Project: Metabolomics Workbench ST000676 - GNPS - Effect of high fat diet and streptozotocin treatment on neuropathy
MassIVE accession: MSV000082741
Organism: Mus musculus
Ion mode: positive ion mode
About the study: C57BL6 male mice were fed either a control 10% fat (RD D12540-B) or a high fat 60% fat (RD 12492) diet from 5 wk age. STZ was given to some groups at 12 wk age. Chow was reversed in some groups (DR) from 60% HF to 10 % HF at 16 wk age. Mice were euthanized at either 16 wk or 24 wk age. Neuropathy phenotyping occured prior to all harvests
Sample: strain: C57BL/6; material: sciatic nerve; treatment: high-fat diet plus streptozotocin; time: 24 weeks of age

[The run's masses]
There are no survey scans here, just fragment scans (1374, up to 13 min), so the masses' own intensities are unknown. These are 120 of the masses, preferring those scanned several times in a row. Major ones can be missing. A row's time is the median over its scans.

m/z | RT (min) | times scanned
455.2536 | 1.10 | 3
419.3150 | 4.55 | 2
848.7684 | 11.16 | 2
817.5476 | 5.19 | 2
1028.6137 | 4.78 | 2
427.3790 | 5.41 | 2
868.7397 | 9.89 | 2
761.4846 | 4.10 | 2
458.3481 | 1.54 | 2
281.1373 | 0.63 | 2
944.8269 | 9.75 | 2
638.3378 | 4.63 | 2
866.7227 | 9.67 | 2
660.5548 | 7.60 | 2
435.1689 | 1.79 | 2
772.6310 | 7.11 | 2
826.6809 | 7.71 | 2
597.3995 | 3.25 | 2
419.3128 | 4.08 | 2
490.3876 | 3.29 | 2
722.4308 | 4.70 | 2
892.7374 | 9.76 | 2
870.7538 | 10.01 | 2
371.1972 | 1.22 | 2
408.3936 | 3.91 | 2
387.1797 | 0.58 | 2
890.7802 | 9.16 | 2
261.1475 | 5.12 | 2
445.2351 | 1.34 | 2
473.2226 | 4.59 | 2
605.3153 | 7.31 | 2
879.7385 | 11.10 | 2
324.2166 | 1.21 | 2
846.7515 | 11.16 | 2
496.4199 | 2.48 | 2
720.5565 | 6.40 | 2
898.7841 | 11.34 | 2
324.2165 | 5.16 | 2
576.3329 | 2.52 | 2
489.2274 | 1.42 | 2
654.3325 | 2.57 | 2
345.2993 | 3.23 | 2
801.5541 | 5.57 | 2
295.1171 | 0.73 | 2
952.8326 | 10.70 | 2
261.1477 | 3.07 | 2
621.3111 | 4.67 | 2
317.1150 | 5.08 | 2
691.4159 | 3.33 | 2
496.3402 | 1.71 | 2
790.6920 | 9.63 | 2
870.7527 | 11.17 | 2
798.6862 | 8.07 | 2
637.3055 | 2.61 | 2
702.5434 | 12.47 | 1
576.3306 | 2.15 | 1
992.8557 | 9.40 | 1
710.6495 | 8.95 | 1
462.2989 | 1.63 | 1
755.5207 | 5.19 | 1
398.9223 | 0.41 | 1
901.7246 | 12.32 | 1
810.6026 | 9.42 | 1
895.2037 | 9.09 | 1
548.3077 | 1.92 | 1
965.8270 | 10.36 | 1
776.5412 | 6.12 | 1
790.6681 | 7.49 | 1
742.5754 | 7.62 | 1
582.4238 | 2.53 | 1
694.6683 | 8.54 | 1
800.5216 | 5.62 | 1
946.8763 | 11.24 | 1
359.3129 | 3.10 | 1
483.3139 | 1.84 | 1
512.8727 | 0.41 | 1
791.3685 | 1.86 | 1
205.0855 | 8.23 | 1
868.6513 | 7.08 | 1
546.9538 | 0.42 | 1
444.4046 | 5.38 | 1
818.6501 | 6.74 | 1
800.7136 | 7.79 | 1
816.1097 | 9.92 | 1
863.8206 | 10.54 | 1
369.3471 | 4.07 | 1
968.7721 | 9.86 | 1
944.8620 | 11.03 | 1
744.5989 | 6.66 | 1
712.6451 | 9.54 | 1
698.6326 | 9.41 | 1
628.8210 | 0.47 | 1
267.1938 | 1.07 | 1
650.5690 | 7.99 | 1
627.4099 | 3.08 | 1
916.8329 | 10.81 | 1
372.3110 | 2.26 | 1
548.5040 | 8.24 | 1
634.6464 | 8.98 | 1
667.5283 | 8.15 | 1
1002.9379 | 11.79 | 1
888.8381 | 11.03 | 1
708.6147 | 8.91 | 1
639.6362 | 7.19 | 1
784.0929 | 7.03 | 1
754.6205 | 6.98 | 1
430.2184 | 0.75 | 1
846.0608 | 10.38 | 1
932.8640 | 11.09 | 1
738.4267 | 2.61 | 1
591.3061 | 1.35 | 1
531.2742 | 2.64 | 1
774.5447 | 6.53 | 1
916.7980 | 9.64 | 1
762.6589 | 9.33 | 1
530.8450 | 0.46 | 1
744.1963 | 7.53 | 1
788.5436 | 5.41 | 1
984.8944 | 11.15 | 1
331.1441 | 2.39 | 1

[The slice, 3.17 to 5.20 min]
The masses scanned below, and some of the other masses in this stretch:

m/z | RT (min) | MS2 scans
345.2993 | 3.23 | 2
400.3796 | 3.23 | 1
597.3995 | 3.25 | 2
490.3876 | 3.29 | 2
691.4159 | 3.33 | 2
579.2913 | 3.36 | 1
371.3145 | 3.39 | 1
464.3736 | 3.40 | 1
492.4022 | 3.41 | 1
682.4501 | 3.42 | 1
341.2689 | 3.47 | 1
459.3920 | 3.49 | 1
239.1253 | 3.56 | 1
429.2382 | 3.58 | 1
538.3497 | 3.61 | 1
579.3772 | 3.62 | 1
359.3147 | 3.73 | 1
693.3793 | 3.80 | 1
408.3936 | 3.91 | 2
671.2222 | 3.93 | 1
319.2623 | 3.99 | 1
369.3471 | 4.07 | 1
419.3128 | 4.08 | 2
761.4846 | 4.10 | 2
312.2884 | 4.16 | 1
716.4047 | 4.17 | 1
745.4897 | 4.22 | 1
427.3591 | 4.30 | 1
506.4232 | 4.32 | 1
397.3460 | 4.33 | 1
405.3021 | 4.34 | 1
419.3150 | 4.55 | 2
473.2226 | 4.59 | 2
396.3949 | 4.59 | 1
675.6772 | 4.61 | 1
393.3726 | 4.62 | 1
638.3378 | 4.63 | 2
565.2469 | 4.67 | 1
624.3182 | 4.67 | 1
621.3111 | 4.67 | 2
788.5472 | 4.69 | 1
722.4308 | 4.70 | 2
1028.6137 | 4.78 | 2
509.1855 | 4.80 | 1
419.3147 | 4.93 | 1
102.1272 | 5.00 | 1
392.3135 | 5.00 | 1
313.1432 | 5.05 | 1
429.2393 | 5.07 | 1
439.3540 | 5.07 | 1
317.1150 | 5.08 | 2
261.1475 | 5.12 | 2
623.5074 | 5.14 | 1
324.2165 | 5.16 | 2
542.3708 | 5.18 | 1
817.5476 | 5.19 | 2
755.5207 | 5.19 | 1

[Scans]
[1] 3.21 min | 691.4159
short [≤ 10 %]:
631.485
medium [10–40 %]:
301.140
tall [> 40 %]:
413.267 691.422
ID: Tentative composition C40H60NaO8+. Estimated probability 0.59.
Fragment ions: 301.140 C16H22NaO4+ | 691.422 C40H60NaO8+ (precursor)

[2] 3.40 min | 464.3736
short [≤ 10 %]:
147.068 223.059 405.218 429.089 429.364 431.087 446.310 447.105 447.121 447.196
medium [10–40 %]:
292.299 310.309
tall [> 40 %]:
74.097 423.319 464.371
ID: Tentative composition C28H50NO4+. A better scan would help confirm this.

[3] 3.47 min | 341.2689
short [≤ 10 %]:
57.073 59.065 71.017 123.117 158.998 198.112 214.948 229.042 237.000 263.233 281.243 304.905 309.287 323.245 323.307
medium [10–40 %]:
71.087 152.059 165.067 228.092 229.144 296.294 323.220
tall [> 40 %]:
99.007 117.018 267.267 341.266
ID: Ion C20H37O4+, likely [M+H]+ of C20H36O4; structure open. Estimated probability 0.84. Class: Fatty Acyls. A better scan would help confirm this.
Fragment ions: 99.007 C4H3O3+ | 117.018 C4H5O4+ | 123.117 C9H15+ | 229.144 C12H21O4+ | 267.267 C18H35O+ | 341.266 C20H37O4+ (precursor)

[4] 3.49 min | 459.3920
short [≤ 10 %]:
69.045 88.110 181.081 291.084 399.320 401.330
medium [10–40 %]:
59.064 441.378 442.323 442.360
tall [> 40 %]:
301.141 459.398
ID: Mass differences fit H2O to 441.378. Small ions: 69.045 C3H5N2+. No confident formula. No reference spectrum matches.

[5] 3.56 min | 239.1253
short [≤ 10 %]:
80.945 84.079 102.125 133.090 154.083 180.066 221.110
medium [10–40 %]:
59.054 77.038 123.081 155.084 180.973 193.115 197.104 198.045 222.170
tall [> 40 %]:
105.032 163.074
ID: Tentative composition C11H20NaO4+.

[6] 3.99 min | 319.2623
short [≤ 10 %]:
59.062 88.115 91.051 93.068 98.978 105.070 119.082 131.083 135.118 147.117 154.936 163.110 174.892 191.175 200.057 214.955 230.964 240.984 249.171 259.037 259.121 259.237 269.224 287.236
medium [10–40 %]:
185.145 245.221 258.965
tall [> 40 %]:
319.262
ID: Tentative composition C21H35O2+. A better scan would help confirm this.

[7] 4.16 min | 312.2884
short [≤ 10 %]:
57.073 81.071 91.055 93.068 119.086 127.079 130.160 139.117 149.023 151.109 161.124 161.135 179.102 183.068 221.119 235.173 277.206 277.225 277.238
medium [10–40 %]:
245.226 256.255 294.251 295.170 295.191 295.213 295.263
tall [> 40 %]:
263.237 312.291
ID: Tentative composition C19H38NO2+.

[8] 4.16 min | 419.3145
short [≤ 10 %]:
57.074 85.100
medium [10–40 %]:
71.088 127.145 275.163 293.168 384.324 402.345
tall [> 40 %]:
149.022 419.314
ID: Ion C26H43O4+, likely [M+H]+ of C26H42O4; structure open. A better scan would help confirm this. Estimated probability 0.84.
Fragment ions: 85.100 C6H13+ | 149.022 C8H5O3+ | 275.163 C17H23O3+ | 419.314 C26H43O4+ (precursor)
Structure candidates for C26H42O4 [M+H]+, most likely first: Diisononyl phthalate, CC(C)CCCCCCOC(=O)c1ccccc1C(=O)OCCCCCCC(C)C, p=12% | Bis(3,5,5-trimethylhexyl) phthalate, CC(CCOC(=O)c1ccccc1C(=O)OCCC(C)CC(C)(C)C)CC(C)(C)C, p=8% | bis(3,4,4-trimethylhexyl) benzene-1,2-dicarboxylate, CCC(C)(C)C(C)CCOC(=O)c1ccccc1C(=O)OCCC(C)C(C)(C)CC, p=7% | bis(4,6-dimethylheptyl) benzene-1,2-dicarboxylate, CC(C)CC(C)CCCOC(=O)c1ccccc1C(=O)OCCCC(C)CC(C)C, p=6% | bis(4,5,5-trimethylhexyl) benzene-1,2-dicarboxylate, CC(CCCOC(=O)c1ccccc1C(=O)OCCCC(C)C(C)(C)C)C(C)(C)C, p=5% | not listed, p=62%

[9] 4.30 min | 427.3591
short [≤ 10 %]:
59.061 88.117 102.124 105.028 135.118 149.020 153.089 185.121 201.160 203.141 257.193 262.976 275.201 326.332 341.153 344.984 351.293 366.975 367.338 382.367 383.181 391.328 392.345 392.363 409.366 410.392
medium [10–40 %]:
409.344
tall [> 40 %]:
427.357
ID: Tentative composition C29H47O2+.

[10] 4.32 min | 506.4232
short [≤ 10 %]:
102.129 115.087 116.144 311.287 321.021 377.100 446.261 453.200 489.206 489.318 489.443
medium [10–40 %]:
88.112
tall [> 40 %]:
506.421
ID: Small ions: 116.144 C7H18N+, 115.087 C5H11N2O+, 88.112 C5H14N+. No confident formula. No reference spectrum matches.

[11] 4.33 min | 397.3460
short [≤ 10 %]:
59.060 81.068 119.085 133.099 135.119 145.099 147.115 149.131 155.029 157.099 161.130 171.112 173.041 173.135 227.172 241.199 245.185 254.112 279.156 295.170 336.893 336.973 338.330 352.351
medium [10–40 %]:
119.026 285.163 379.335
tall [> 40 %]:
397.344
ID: Composition C28H45O+; not identified further. A better scan would help confirm this.

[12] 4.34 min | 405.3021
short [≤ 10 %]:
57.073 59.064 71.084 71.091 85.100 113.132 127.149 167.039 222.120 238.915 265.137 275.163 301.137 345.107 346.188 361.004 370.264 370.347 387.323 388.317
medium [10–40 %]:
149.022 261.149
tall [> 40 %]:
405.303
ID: Small ions: 127.149 C9H19+, 113.132 C8H17+, 85.100 C6H13+. Tentative formulas, best first: C25H41O4+, score 0.23. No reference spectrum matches.

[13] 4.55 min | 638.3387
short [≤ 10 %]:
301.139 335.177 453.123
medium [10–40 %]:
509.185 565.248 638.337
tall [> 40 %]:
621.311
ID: Tentative composition C33H54NO7P2+. Estimated probability 0.59.
Fragment ions: 453.123 C21H27O7P2+ | 509.185 C25H35O7P2+ | 565.248 C29H43O7P2+ | 621.311 C33H51O7P2+ | 638.337 C33H54NO7P2+ (precursor)
Structure candidates for C33H50O7P2 [M+NH4]+, most likely first: CC(C)(C)c1ccc(OP2OCC3(CO2)COP(=O)(Oc2ccc(C(C)(C)C)cc2C(C)(C)C)OC3)c(C(C)(C)C)c1, p=39% | not listed, p=61%

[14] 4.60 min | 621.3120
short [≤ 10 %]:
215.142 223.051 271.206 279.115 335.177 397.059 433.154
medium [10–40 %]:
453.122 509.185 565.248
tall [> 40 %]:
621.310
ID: Ion C33H51O7P2+, likely [M+H]+ of C33H50O7P2; structure open. Estimated probability 0.94. Class: Benzene and substituted derivatives.
Fragment ions: 215.142 C15H19O+ | 223.051 C11H12O3P+ | 271.206 C19H27O+ | 397.059 C17H19O7P2+ | 433.154 C19H31O7P2+ | 453.122 C21H27O7P2+ | 509.185 C25H35O7P2+ | 565.248 C29H43O7P2+ | 621.310 C33H51O7P2+ (precursor)

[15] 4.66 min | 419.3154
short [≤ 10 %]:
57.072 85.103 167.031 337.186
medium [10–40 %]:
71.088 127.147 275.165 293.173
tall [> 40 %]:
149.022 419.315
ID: [M+H]+ of C26H42O4; probably Diisononyl phthalate, CC(C)CCCCCCOC(=O)c1ccccc1C(=O)OCCCCCCC(C)C or a near isomer. Estimated probability 0.76. Class: Benzene and substituted derivatives.
Fragment ions: 127.147 C9H19+ | 149.022 C8H5O3+ | 275.165 C17H23O3+ | 293.173 C17H25O4+ | 419.315 C26H43O4+ (precursor)

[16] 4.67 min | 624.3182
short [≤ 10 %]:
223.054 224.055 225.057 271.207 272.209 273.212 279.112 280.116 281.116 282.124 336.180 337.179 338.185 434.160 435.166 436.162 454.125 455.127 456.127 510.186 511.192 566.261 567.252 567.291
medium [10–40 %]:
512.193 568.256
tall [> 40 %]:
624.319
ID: Mass differences fit C4H8 to 568.256. Tentative formulas, best first: C35H46NO9+, score 0.15. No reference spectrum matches.

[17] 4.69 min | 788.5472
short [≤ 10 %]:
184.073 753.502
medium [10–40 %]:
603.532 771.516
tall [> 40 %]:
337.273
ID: Tentative composition C42H79NO10P+. A better scan would help confirm this. Estimated probability 0.71.
Fragment ions: 184.073 C5H15NO4P+ | 337.273 C21H37O3+ | 603.532 C39H71O4+ | 753.502 C42H74O9P+ | 771.516 C42H76O10P+

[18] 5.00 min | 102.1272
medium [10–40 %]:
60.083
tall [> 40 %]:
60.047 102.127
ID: Tentative composition C6H16N+. Much of the strong signal is not assigned to this ion.

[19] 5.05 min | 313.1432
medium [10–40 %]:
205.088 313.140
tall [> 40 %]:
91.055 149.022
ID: [M+H]+ of C19H20O4; probably Benzyl butyl phthalate, CCCCOC(=O)c1ccccc1C(=O)OCc1ccccc1 or a near isomer. Estimated probability 0.72. Class: Benzene and substituted derivatives.
Fragment ions: 91.055 C7H7+ | 149.022 C8H5O3+ | 313.140 C19H21O4+ (precursor)

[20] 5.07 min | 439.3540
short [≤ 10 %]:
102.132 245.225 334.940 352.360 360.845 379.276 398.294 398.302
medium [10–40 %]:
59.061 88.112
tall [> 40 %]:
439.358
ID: Small ions: 88.112 C5H14N+, 59.061 C2H7N2+. No confident formula. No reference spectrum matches.

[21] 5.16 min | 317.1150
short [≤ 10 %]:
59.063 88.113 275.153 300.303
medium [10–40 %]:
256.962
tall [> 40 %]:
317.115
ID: Tentative composition C16H22KO4+. Another ion of the same compound would help confirm this.

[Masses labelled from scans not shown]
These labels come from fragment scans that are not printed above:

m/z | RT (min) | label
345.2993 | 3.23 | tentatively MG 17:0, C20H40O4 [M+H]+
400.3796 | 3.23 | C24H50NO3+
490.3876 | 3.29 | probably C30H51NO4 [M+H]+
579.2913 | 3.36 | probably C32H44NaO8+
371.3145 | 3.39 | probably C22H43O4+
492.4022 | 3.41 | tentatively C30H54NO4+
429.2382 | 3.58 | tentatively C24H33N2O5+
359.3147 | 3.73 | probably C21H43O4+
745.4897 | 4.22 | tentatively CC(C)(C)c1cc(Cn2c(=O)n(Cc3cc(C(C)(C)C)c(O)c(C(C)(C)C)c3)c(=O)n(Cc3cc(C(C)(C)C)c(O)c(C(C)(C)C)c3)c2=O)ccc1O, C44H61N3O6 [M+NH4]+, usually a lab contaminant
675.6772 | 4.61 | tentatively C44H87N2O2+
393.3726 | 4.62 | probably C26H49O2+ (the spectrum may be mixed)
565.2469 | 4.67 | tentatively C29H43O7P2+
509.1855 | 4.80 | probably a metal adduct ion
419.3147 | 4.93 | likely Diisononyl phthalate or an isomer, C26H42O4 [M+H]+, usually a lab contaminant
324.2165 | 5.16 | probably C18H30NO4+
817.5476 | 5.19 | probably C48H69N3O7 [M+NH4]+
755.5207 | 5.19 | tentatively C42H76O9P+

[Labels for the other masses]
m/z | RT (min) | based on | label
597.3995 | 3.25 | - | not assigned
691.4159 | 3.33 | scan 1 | tentatively C40H60NaO8+
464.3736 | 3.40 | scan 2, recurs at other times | tentatively C28H50NO4+ (perhaps background, or a peak's tail)
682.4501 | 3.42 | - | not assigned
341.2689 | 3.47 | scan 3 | probably C20H36O4 [M+H]+
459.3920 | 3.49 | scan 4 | not assigned
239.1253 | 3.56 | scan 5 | tentatively C11H20NaO4+
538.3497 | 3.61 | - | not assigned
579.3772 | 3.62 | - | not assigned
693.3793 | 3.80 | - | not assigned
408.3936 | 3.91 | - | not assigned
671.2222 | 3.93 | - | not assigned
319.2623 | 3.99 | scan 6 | tentatively C21H35O2+
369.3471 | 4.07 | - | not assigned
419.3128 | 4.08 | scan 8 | probably C26H42O4 [M+H]+
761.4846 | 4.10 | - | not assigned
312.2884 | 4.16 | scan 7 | tentatively C19H38NO2+
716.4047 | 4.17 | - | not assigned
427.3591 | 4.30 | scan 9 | tentatively C29H47O2+
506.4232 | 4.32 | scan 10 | not assigned
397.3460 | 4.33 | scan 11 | probably C28H45O+
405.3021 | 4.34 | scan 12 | not assigned
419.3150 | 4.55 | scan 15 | likely Diisononyl phthalate or an isomer, C26H42O4 [M+H]+, usually a lab contaminant
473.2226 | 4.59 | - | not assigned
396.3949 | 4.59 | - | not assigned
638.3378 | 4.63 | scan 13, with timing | probably [M+NH4]+ of the molecule that gives 621.3111 (C33H50O7P2)
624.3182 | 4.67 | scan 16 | not assigned
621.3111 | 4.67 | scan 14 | probably C33H50O7P2 [M+H]+
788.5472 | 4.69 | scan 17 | tentatively C42H79NO10P+
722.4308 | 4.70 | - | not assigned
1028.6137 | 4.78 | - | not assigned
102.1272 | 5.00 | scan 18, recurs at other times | tentatively C6H16N+ (the spectrum may be mixed) (perhaps background, or a peak's tail)
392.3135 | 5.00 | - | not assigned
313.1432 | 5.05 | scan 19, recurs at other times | likely Benzyl butyl phthalate or an isomer, C19H20O4 [M+H]+, usually a lab contaminant (perhaps background, or a peak's tail)
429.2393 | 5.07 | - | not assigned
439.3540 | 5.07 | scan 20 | not assigned
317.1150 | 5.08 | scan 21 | tentatively C16H22KO4+
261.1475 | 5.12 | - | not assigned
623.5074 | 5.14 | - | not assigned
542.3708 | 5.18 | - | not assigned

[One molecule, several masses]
- At 4.67 min, 2 masses probably come from one molecule, C33H50O7P2: 621.3111 [M+H]+ and 638.3378 [M+NH4]+.